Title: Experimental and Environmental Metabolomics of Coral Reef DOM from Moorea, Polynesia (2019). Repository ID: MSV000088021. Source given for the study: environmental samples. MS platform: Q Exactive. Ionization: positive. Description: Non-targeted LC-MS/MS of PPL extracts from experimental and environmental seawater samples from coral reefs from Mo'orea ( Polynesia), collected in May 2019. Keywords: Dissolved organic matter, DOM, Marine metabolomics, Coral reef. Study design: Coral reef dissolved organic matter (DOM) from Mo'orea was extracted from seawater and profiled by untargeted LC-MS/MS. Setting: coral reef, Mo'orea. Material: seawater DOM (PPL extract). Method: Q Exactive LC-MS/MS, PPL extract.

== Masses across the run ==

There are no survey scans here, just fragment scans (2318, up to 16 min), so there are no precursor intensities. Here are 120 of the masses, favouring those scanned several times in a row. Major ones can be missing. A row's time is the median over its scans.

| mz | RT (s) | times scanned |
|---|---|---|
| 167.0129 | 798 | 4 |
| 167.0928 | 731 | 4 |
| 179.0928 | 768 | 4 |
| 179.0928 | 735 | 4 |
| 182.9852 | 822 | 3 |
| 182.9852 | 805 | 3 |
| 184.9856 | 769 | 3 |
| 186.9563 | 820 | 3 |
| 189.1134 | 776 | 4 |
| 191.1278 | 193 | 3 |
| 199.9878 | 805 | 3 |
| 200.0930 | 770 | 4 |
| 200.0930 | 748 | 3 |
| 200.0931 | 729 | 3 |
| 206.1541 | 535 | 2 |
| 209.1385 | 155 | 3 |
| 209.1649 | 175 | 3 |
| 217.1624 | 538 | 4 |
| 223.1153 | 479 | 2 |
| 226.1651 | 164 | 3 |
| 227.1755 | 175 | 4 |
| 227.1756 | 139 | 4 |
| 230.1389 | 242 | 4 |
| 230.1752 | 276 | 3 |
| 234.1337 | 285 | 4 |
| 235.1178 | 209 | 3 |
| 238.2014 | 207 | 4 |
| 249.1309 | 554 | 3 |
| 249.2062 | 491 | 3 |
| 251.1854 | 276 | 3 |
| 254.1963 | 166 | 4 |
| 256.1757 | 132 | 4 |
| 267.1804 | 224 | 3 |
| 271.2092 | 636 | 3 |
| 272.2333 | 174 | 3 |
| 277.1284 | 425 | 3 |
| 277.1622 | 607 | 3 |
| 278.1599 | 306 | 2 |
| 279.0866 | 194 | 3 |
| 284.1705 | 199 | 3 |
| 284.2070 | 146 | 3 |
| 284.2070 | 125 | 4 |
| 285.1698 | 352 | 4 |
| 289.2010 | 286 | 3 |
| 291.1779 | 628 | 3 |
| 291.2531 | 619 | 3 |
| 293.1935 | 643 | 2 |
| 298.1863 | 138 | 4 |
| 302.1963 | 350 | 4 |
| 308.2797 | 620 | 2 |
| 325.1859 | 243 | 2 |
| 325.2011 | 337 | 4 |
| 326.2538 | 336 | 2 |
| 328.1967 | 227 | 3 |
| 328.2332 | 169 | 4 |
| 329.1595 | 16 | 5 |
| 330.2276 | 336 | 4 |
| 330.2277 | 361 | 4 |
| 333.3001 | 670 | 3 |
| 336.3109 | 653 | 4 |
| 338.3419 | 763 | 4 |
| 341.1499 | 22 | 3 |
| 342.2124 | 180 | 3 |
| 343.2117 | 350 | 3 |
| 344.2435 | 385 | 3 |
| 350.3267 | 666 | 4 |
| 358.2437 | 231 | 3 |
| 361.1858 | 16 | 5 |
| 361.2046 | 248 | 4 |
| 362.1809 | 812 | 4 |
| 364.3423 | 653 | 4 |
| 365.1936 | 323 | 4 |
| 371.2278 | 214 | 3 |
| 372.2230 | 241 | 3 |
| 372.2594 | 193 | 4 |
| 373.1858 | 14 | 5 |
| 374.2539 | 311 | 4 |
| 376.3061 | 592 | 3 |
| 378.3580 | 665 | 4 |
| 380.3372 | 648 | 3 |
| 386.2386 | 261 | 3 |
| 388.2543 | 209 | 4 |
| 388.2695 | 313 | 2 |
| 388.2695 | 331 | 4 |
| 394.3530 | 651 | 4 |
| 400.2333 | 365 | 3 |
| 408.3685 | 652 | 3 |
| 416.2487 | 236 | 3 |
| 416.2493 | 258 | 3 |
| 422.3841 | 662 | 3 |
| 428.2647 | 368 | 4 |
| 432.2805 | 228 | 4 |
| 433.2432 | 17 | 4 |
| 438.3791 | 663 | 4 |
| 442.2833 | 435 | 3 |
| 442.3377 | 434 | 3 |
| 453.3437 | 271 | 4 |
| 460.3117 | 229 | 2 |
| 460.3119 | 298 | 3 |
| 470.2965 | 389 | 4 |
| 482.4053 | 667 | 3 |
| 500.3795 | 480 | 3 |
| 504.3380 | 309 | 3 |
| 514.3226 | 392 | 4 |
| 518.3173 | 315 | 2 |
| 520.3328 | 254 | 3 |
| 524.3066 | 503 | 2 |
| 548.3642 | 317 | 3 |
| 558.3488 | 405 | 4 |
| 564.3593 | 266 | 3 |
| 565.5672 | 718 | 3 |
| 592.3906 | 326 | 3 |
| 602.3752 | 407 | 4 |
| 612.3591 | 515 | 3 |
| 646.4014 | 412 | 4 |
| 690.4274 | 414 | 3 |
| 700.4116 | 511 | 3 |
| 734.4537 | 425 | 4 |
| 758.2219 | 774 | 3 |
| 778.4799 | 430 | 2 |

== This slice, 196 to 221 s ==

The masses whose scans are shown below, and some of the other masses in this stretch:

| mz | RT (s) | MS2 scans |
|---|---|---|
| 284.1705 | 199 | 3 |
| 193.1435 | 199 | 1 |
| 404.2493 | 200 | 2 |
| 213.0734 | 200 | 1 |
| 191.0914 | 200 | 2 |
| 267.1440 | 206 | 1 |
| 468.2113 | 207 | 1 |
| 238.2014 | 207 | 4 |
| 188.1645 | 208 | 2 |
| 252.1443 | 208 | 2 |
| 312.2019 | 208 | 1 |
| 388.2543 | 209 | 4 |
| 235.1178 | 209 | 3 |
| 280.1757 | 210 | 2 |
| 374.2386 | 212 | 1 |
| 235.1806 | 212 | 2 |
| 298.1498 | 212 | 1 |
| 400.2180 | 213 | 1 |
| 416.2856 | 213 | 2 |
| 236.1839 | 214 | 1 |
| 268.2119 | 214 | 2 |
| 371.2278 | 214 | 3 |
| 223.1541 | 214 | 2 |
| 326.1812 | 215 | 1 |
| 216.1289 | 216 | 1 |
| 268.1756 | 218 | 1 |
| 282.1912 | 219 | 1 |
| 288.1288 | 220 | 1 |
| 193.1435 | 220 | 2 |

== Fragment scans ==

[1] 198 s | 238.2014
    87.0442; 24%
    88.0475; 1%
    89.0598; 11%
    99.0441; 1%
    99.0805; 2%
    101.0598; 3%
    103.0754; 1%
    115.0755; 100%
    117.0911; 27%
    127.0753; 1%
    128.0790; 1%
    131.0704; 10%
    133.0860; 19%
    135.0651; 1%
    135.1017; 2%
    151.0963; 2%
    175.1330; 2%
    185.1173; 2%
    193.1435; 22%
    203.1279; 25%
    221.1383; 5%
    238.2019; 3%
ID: C11H28NO4+; most likely C11H24O4 as [M+NH4]+. No structure assigned. This scan alone may not settle the call. Estimated probability 0.76.
Peaks: 238.2019 = C11H28NO4+ precursor; 193.1435 = C9H21O4+ (C2H7N lost); 117.0911 = C6H13O2+; 115.0755 = C6H11O2+; 89.0598 = C4H9O2+; 87.0442 = C4H7O2+

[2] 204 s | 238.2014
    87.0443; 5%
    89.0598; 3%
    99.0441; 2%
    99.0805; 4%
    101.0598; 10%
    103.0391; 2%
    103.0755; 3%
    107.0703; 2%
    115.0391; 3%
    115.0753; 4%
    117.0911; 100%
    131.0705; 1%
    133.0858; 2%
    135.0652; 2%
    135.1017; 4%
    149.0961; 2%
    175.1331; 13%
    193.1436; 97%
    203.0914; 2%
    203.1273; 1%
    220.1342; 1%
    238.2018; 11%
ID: Best ion formula, uncertain: C11H28NO4+. Estimated probability 0.67. Class: Organooxygen compounds.
Peaks: 238.2018 = C11H28NO4+ precursor; 193.1436 = C9H21O4+ (C2H7N lost); 175.1331 = C9H19O3+; 135.1017 = C6H15O3+ (C5H13NO lost); 117.0911 = C6H13O2+; 115.0753 = C6H11O2+; 101.0598 = C5H9O2+; 99.0805 = C6H11O+; 87.0443 = C4H7O2+
Possible structures for C11H24O4 [M+NH4]+ (probability): 1-[1-(1-ethoxypropan-2-yloxy)propan-2-yloxy]propan-2-ol, CCOCC(C)OCC(C)OCC(C)O 0.13; 3-[3-(3-ethoxypropoxy)propoxy]propan-1-ol, CCOCCCOCCCOCCCO 0.05; none of these 0.82

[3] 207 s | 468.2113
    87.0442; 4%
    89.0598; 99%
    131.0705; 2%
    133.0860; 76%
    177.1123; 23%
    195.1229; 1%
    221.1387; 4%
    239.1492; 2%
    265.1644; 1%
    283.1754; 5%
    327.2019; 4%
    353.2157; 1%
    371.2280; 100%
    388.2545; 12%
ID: [M+NH4]+ of C16H34O12S; best candidate, uncertain: O=S(=O)(O)OCCOCCOCCOCCOCCOCCOCCOCCO. Estimated probability 0.54. Class: Organic sulfuric acids and derivatives.
Peaks: 371.2280 = C16H35O9+ (H3NO3S lost); 327.2019 = C14H31O8+ (C2H7NO4S lost); 283.1754 = C12H27O7+ (C4H11NO5S lost); 177.1123 = C8H17O4+; 133.0860 = C6H13O3+; 89.0598 = C4H9O2+
Possible structures for C16H34O12S [M+NH4]+ (probability): O=S(=O)(O)OCCOCCOCCOCCOCCOCCOCCOCCO 0.54; none of these 0.46

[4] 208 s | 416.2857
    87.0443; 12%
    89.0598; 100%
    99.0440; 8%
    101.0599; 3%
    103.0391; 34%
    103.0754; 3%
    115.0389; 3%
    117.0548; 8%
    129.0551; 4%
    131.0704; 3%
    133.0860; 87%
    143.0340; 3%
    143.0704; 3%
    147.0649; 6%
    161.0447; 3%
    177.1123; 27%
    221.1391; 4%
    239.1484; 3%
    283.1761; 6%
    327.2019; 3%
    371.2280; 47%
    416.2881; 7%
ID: C18H42NO9+; most likely C18H38O9 as [M+NH4]+. No structure assigned. Estimated probability 0.81. Class: Organooxygen compounds.
Peaks: 416.2881 = C18H42NO9+ precursor; 371.2280 = C16H35O9+ (C2H7N lost); 283.1761 = C12H27O7+ (C6H15NO2 lost); 177.1123 = C8H17O4+; 147.0649 = C6H11O4+; 133.0860 = C6H13O3+; 117.0548 = C5H9O3+; 103.0391 = C4H7O3+; 99.0440 = C5H7O2+; 89.0598 = C4H9O2+; 87.0443 = C4H7O2+
Possible structures for C18H38O9 [M+NH4]+ (probability): 3,6,9,12,15,18,21,24-octaoxahexacosan-1-ol, CCOCCOCCOCCOCCOCCOCCOCCOCCO 0.41; none of these 0.59

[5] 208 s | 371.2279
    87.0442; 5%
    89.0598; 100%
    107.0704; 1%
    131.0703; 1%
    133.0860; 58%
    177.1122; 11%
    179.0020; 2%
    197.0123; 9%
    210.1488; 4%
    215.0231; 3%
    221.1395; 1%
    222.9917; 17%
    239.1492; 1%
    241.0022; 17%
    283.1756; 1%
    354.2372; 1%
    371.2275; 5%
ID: Likely Octaethylene glycol, OCCOCCOCCOCCOCCOCCOCCOCCO (C16H34O9, [M+H]+). Estimated probability 0.90. Class: Organooxygen compounds.
Peaks: 371.2275 = C16H35O9+ precursor; 177.1122 = C8H17O4+ from *CCOCCOCCOCCO; 133.0860 = C6H13O3+ from *CCOCCOCCO; 89.0598 = C4H9O2+ from *CCOCCO; 87.0442 = C4H7O2+
Possible structures for C16H34O9 [M+H]+ (probability): Octaethylene glycol, OCCOCCOCCOCCOCCOCCOCCOCCO 0.90; none of these 0.10

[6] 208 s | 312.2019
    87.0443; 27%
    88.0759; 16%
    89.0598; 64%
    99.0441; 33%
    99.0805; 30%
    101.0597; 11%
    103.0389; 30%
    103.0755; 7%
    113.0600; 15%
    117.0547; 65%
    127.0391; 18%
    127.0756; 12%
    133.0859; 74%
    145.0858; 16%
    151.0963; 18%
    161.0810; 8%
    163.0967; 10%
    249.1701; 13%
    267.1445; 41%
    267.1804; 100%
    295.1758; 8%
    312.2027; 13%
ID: Best ion formula, uncertain: C13H30NO7+. Estimated probability 0.83.
Peaks: 312.2027 = C13H30NO7+ precursor; 295.1758 = C13H27O7+ (NH3 lost); 267.1804 = C12H27O6+ (CH3NO lost); 267.1445 = C11H23O7+ (C2H7N lost); 249.1701 = C12H25O5+ (CH5NO2 lost); 163.0967 = C7H15O4+ (C6H15NO3 lost); 161.0810 = C7H13O4+; 151.0963 = C6H15O4+ (C7H15NO3 lost); 145.0858 = C7H13O3+; 133.0859 = C6H13O3+ (C7H17NO4 lost); 127.0756 = C7H11O2+; 127.0391 = C6H7O3+; 117.0547 = C5H9O3+; 113.0600 = C6H9O2+; 103.0755 = C5H11O2+; 103.0389 = C4H7O3+; 101.0597 = C5H9O2+; 99.0805 = C6H11O+; 99.0441 = C5H7O2+; 89.0598 = C4H9O2+; 88.0759 = C4H10NO+; 87.0443 = C4H7O2+

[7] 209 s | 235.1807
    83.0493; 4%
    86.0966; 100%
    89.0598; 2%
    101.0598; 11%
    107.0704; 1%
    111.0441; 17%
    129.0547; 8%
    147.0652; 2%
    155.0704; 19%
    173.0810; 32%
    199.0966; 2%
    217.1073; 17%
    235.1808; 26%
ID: C14H23N2O+; most likely C14H22N2O as [M+H]+. No structure assigned. Estimated probability 0.96. Class: Benzene and substituted derivatives.
Peaks: 235.1808 = C14H23N2O+ precursor; 86.0966 = C5H12N+ (C9H11NO lost); 83.0493 = C5H7O+ (C9H16N2 lost)

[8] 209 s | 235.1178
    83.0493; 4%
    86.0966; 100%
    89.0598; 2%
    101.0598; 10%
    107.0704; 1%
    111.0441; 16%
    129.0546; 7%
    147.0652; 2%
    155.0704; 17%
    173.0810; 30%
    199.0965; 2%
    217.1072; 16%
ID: Losses from the precursor: H2O to 217.1072. Low-mass fragments fit 173.0810 C8H13O4+, 129.0546 C6H9O3+, 101.0598 C5H9O2+, 86.0966 C5H12N+. Often a marker: 86.0966 (leucine or isoleucine immonium); isomers are possible.

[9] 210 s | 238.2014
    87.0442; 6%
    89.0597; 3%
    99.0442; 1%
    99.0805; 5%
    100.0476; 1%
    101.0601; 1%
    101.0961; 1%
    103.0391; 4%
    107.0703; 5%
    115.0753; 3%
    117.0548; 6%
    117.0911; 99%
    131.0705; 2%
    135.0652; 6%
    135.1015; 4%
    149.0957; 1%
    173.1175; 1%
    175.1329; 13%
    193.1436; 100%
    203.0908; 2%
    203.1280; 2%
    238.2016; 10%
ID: Best ion formula, uncertain: C11H28NO4+. Estimated probability 0.67. Class: Organooxygen compounds.
Peaks: 238.2016 = C11H28NO4+ precursor; 193.1436 = C9H21O4+ (C2H7N lost); 175.1329 = C9H19O3+; 117.0911 = C6H13O2+; 117.0548 = C5H9O3+; 107.0703 = C4H11O3+ (C7H17NO lost); 103.0391 = C4H7O3+; 99.0805 = C6H11O+; 87.0442 = C4H7O2+
Possible structures for C11H24O4 [M+NH4]+ (probability): 1-[1-(1-ethoxypropan-2-yloxy)propan-2-yloxy]propan-2-ol, CCOCC(C)OCC(C)OCC(C)O 0.13; 3-[3-(3-ethoxypropoxy)propoxy]propan-1-ol, CCOCCCOCCCOCCCO 0.05; none of these 0.82

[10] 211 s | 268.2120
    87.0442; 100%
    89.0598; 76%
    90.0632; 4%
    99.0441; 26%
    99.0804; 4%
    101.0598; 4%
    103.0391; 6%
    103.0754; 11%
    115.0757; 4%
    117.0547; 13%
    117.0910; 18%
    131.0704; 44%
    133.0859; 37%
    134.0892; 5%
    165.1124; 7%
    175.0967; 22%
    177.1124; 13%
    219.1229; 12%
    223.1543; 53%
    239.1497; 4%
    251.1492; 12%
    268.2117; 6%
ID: C12H30NO5+; most likely C12H26O5 as [M+NH4]+. No structure assigned. Estimated probability 0.84.
Peaks: 268.2117 = C12H30NO5+ precursor; 223.1543 = C10H23O5+ (C2H7N lost); 165.1124 = C7H17O4+ (C5H13NO lost); 133.0859 = C6H13O3+; 131.0704 = C6H11O3+; 117.0910 = C6H13O2+; 117.0547 = C5H9O3+; 115.0757 = C6H11O2+; 103.0754 = C5H11O2+; 103.0391 = C4H7O3+; 99.0441 = C5H7O2+; 89.0598 = C4H9O2+; 87.0442 = C4H7O2+

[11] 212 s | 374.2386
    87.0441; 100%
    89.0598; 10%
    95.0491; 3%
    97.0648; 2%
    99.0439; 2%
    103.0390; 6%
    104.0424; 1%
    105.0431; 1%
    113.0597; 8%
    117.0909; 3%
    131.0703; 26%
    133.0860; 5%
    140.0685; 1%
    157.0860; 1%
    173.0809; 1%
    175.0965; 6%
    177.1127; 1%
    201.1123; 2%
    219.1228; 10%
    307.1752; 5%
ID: Best ion formula, uncertain: C15H36NO9+. Estimated probability 0.66.
Peaks: 307.1752 = C14H27O7+; 175.0965 = C8H15O4+; 133.0860 = C6H13O3+; 131.0703 = C6H11O3+; 113.0597 = C6H9O2+; 103.0390 = C4H7O3+; 89.0598 = C4H9O2+; 87.0441 = C4H7O2+
Possible structures for C15H32O9 [M+NH4]+ (probability): COC(O)COCCOCCOCCOCCOCCOCCO 0.41; none of these 0.59

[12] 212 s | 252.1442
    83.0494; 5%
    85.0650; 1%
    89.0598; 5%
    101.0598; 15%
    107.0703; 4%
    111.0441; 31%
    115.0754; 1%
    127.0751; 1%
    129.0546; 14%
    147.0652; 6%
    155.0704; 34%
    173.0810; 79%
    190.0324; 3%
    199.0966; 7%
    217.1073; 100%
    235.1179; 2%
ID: Tentatively 6-[2-(2-hydroxyethoxy)ethoxy]-6-oxohexanoic acid, O=C(O)CCCCC(=O)OCCOCCO or a related isomer (C10H18O6, [M+NH4]+). Estimated probability 0.52.
Peaks: 217.1073 = C10H17O5+ (H2O + NH3 lost); 199.0966 = C10H15O4+ (2 H2O + NH3 lost); 173.0810 = C8H13O4+; 155.0704 = C8H11O3+; 147.0652 = C6H11O4+ (C4H11NO2 lost); 129.0546 = C6H9O3+; 111.0441 = C6H7O2+; 107.0703 = C4H11O3+ (C6H11NO3 lost); 101.0598 = C5H9O2+ (C5H13NO4 lost); 89.0598 = C4H9O2+ (C6H13NO4 lost); 83.0494 = C5H7O+
Possible structures for C10H18O6 [M+NH4]+ (probability): 6-[2-(2-hydroxyethoxy)ethoxy]-6-oxohexanoic acid, O=C(O)CCCCC(=O)OCCOCCO 0.41; bis(2-hydroxyethyl) hexanedioate, O=C(CCCCC(=O)OCCO)OCCO 0.22; bis(2-hydroxyethyl) 3-methylpentanedioate, CC(CC(=O)OCCO)CC(=O)OCCO 0.04; none of these 0.33

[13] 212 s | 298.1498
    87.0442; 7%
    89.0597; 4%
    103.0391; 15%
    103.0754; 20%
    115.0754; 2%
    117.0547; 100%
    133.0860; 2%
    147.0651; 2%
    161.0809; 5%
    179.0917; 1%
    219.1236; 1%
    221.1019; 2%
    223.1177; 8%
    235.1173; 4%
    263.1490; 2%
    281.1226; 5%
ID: [M+NH4]+ of C11H20O8; best candidate, uncertain: COC(=O)COCCOCCOCCOCC(=O)O. Estimated probability 0.57. Class: Carboxylic acids and derivatives.
Peaks: 281.1226 = C11H21O8+ (NH3 lost); 223.1177 = C9H19O6+ (C2H5NO2 lost); 161.0809 = C7H13O4+ (C4H11NO4 lost); 117.0547 = C5H9O3+ (C6H15NO5 lost); 103.0754 = C5H11O2+ (C6H13NO6 lost); 103.0391 = C4H7O3+ (C7H17NO5 lost); 87.0442 = C4H7O2+
Possible structures for C11H20O8 [M+NH4]+ (probability): COC(=O)COCCOCCOCCOCC(=O)O 0.57; none of these 0.43

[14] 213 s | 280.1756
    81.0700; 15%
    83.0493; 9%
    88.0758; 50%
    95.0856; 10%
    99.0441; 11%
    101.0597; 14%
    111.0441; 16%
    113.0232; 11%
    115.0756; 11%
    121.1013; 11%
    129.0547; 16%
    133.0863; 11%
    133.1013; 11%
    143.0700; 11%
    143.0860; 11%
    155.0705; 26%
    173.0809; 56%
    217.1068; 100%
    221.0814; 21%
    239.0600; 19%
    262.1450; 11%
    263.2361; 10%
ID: Best ion formula, uncertain: C12H26NO6+. This scan alone may not settle the call. Estimated probability 0.79.
Peaks: 217.1068 = C10H17O5+; 143.0860 = C11H11+; 143.0700 = C7H11O3+; 133.1013 = C10H13+; 133.0863 = C6H13O3+ (C6H13NO3 lost); 129.0547 = C6H9O3+; 121.1013 = C9H13+; 115.0756 = C6H11O2+ (C6H15NO4 lost); 113.0232 = C5H5O3+; 111.0441 = C6H7O2+; 101.0597 = C5H9O2+ (C7H17NO4 lost); 99.0441 = C5H7O2+; 95.0856 = C7H11+; 83.0493 = C5H7O+; 81.0700 = C6H9+

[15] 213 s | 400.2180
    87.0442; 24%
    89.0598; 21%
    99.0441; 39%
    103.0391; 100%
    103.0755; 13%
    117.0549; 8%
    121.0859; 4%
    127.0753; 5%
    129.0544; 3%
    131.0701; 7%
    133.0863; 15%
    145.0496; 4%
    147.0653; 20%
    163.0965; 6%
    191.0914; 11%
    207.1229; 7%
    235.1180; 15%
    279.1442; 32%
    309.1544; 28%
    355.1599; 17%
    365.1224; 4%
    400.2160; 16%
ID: C16H34NO10+; most likely C16H30O10 as [M+NH4]+. No structure assigned. Estimated probability 0.89. Class: Carboxylic acids and derivatives.
Peaks: 400.2160 = C16H34NO10+ precursor; 355.1599 = C14H27O10+ (C2H7N lost); 309.1544 = C13H25O8+ (C3H9NO2 lost); 279.1442 = C12H23O7+ (C4H11NO3 lost); 235.1180 = C10H19O6+ (C6H15NO4 lost); 207.1229 = C9H19O5+ (C7H15NO5 lost); 191.0914 = C8H15O5+; 163.0965 = C7H15O4+; 147.0653 = C6H11O4+; 133.0863 = C6H13O3+; 131.0701 = C6H11O3+; 127.0753 = C7H11O2+; 121.0859 = C5H13O3+; 117.0549 = C5H9O3+; 103.0755 = C5H11O2+; 103.0391 = C4H7O3+; 99.0441 = C5H7O2+; 89.0598 = C4H9O2+; 87.0442 = C4H7O2+
Possible structures for C16H30O10 [M+NH4]+ (probability): COC(=O)CCOCCOCCOCCOCCOCCOCC(=O)O 0.14; CCOC(=O)COCCOCCOCCOCCOCCOCC(=O)O (in silico) 0.11; none of these 0.75

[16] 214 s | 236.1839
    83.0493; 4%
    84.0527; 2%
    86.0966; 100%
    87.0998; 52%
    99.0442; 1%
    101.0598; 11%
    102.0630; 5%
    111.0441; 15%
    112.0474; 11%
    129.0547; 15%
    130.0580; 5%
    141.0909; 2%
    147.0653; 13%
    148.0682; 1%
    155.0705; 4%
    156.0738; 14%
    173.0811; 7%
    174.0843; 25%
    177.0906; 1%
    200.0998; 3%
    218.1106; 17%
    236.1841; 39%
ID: The ion is C14H23N2O+. What was isolated is the M+1 isotope of that ion.

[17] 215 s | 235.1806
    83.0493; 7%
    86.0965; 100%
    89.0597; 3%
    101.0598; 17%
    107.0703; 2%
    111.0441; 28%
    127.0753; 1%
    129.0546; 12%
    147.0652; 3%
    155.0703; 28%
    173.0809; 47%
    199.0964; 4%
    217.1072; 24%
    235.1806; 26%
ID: C14H23N2O+; most likely C14H22N2O as [M+H]+. No structure assigned. Some main peaks are unassigned, so the spectrum may be mixed.

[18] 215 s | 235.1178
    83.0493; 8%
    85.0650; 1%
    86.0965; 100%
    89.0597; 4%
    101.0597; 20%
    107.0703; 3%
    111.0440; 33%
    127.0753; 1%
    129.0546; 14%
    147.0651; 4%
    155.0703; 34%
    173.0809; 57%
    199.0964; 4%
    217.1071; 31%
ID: Comes out with scan 12, and together they fit one molecule, C10H18O6, as [M+NH4]+ there and [M+H]+ here. Going by this scan only: Losses from the precursor: H2O to 217.1071. Low-mass fragments fit 173.0809 C8H13O4+, 129.0546 C6H9O3+, 101.0597 C5H9O2+, 86.0965 C5H12N+, 83.0493 C5H7O+. Often a marker: 86.0965 (leucine or isoleucine immonium); isomers are possible.

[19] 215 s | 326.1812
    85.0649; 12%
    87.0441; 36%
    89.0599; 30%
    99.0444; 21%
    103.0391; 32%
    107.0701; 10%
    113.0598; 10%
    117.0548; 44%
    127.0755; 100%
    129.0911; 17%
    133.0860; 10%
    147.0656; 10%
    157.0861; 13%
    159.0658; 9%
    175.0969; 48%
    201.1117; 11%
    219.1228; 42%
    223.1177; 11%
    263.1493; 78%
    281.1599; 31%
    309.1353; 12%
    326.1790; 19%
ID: C13H28NO8+; most likely C13H24O8 as [M+NH4]+. No structure assigned. Estimated probability 0.85.
Peaks: 326.1790 = C13H28NO8+ precursor; 281.1599 = C12H25O7+ (CH3NO lost); 263.1493 = C12H23O6+ (CH5NO2 lost); 223.1177 = C9H19O6+ (C4H9NO2 lost); 219.1228 = C10H19O5+ (C3H9NO3 lost); 201.1117 = C10H17O4+; 175.0969 = C8H15O4+ (C5H13NO4 lost); 159.0658 = C7H11O4+; 157.0861 = C8H13O3+; 147.0656 = C6H11O4+ (C7H17NO4 lost); 133.0860 = C6H13O3+ (C7H15NO5 lost); 129.0911 = C7H13O2+ (C6H15NO6 lost); 127.0755 = C7H11O2+; 117.0548 = C5H9O3+; 113.0598 = C6H9O2+; 107.0701 = C4H11O3+; 103.0391 = C4H7O3+; 99.0444 = C5H7O2+; 89.0599 = C4H9O2+; 87.0441 = C4H7O2+; 85.0649 = C5H9O+

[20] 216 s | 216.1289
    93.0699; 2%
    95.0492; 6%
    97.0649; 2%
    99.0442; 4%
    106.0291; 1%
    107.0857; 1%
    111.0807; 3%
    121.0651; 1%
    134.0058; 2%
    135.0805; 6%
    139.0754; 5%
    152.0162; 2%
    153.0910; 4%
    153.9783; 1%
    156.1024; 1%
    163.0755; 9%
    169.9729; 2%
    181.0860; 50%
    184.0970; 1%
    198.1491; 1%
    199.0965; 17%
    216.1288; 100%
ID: No annotation.

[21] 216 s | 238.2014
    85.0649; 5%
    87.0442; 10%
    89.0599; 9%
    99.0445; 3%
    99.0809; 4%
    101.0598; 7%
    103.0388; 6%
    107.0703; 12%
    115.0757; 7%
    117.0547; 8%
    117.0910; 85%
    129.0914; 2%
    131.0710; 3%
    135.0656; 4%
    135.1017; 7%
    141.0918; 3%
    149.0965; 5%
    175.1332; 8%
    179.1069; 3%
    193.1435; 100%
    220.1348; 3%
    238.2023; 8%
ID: Best ion formula, uncertain: C11H28NO4+. Estimated probability 0.67. Class: Organooxygen compounds.
Peaks: 238.2023 = C11H28NO4+ precursor; 193.1435 = C9H21O4+ (C2H7N lost); 175.1332 = C9H19O3+; 135.1017 = C6H15O3+ (C5H13NO lost); 117.0910 = C6H13O2+; 117.0547 = C5H9O3+; 115.0757 = C6H11O2+; 107.0703 = C4H11O3+ (C7H17NO lost); 103.0388 = C4H7O3+; 101.0598 = C5H9O2+; 99.0809 = C6H11O+; 89.0599 = C4H9O2+; 87.0442 = C4H7O2+; 85.0649 = C5H9O+
Possible structures for C11H24O4 [M+NH4]+ (probability): 1-[1-(1-ethoxypropan-2-yloxy)propan-2-yloxy]propan-2-ol, CCOCC(C)OCC(C)OCC(C)O 0.12; 3-[3-(3-ethoxypropoxy)propoxy]propan-1-ol, CCOCCCOCCCOCCCO 0.05; none of these 0.83

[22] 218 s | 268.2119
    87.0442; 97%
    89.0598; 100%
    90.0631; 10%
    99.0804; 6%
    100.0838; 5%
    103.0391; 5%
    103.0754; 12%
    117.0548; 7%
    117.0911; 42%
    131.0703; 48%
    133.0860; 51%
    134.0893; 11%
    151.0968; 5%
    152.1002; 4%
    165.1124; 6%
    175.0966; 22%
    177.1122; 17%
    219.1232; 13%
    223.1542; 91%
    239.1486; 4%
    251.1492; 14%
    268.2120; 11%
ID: C12H30NO5+; most likely C12H26O5 as [M+NH4]+. No structure assigned. Estimated probability 0.84.
Peaks: 268.2120 = C12H30NO5+ precursor; 223.1542 = C10H23O5+ (C2H7N lost); 165.1124 = C7H17O4+ (C5H13NO lost); 151.0968 = C6H15O4+ (C6H15NO lost); 133.0860 = C6H13O3+; 131.0703 = C6H11O3+; 117.0911 = C6H13O2+; 117.0548 = C5H9O3+; 103.0754 = C5H11O2+; 103.0391 = C4H7O3+; 99.0804 = C6H11O+; 89.0598 = C4H9O2+; 87.0442 = C4H7O2+

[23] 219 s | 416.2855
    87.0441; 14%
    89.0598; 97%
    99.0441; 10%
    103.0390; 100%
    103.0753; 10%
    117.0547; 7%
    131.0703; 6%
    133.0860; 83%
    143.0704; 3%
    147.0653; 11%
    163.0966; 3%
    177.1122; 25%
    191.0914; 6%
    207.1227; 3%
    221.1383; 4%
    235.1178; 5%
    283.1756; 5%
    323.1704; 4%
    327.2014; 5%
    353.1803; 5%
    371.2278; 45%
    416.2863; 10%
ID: C18H42NO9+; most likely C18H38O9 as [M+NH4]+. No structure assigned. Estimated probability 0.76. Class: Organooxygen compounds.
Peaks: 416.2863 = C18H42NO9+ precursor; 371.2278 = C16H35O9+ (C2H7N lost); 327.2014 = C14H31O8+ (C4H11NO lost); 283.1756 = C12H27O7+ (C6H15NO2 lost); 221.1383 = C10H21O5+; 191.0914 = C8H15O5+; 177.1122 = C8H17O4+; 147.0653 = C6H11O4+; 133.0860 = C6H13O3+; 131.0703 = C6H11O3+; 117.0547 = C5H9O3+; 103.0753 = C5H11O2+; 103.0390 = C4H7O3+; 99.0441 = C5H7O2+; 89.0598 = C4H9O2+; 87.0441 = C4H7O2+

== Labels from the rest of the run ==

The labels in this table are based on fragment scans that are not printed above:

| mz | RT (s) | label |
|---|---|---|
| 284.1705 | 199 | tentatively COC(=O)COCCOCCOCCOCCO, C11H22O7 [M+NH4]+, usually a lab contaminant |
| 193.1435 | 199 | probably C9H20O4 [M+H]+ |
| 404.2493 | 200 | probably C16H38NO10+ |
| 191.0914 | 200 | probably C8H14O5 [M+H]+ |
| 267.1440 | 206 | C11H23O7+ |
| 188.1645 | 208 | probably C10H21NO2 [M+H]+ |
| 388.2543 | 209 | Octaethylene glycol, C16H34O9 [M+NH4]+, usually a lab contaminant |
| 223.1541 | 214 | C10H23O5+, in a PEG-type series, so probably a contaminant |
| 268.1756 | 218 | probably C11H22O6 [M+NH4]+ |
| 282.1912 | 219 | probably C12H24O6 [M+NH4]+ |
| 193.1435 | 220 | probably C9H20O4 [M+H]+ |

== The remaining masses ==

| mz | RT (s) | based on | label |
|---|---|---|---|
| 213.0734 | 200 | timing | probably [M+Na]+ of the molecule that gives 191.0914 (C8H14O5) |
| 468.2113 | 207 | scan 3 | tentatively O=S(=O)(O)OCCOCCOCCOCCOCCOCCOCCOCCO, C16H34O12S [M+NH4]+, usually a lab contaminant |
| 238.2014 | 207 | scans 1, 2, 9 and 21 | probably C11H24O4 [M+NH4]+ |
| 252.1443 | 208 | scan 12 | tentatively 6-[2-(2-hydroxyethoxy)ethoxy]-6-oxohexanoic acid or an isomer, C10H18O6 [M+NH4]+, usually a lab contaminant |
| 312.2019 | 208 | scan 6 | tentatively C13H30NO7+ |
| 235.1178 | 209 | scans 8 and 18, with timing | probably [M+H]+ of the molecule that gives 252.1443 (C10H18O6), usually a lab contaminant |
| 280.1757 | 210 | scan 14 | tentatively C12H26NO6+ |
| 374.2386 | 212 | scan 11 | tentatively C15H36NO9+ |
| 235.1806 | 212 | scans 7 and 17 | probably C14H22N2O [M+H]+ |
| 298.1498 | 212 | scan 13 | tentatively COC(=O)COCCOCCOCCOCC(=O)O, C11H20O8 [M+NH4]+, usually a lab contaminant |
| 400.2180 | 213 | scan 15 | probably C16H30O10 [M+NH4]+ |
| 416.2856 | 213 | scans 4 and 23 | probably C18H38O9 [M+NH4]+, in a PEG-type series, so probably a contaminant |
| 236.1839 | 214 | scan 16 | perhaps an isotope peak of C14H23N2O+ |
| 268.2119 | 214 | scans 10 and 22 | probably C12H26O5 [M+NH4]+ |
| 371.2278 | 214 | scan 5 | likely Octaethylene glycol, C16H34O9 [M+H]+, usually a lab contaminant |
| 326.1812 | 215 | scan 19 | probably C13H24O8 [M+NH4]+ |
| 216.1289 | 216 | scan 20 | unassigned |
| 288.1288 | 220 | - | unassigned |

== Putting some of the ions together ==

- At 200 s, 2 masses probably come from one molecule, C8H14O5: 191.0914 [M+H]+ and 213.0734 [M+Na]+.
- At 208 s, 2 masses probably come from one molecule, tentatively 6-[2-(2-hydroxyethoxy)ethoxy]-6-oxohexanoic acid or an isomer (C10H18O6), usually a lab contaminant: 252.1443 [M+NH4]+ and 235.1178 [M+H]+.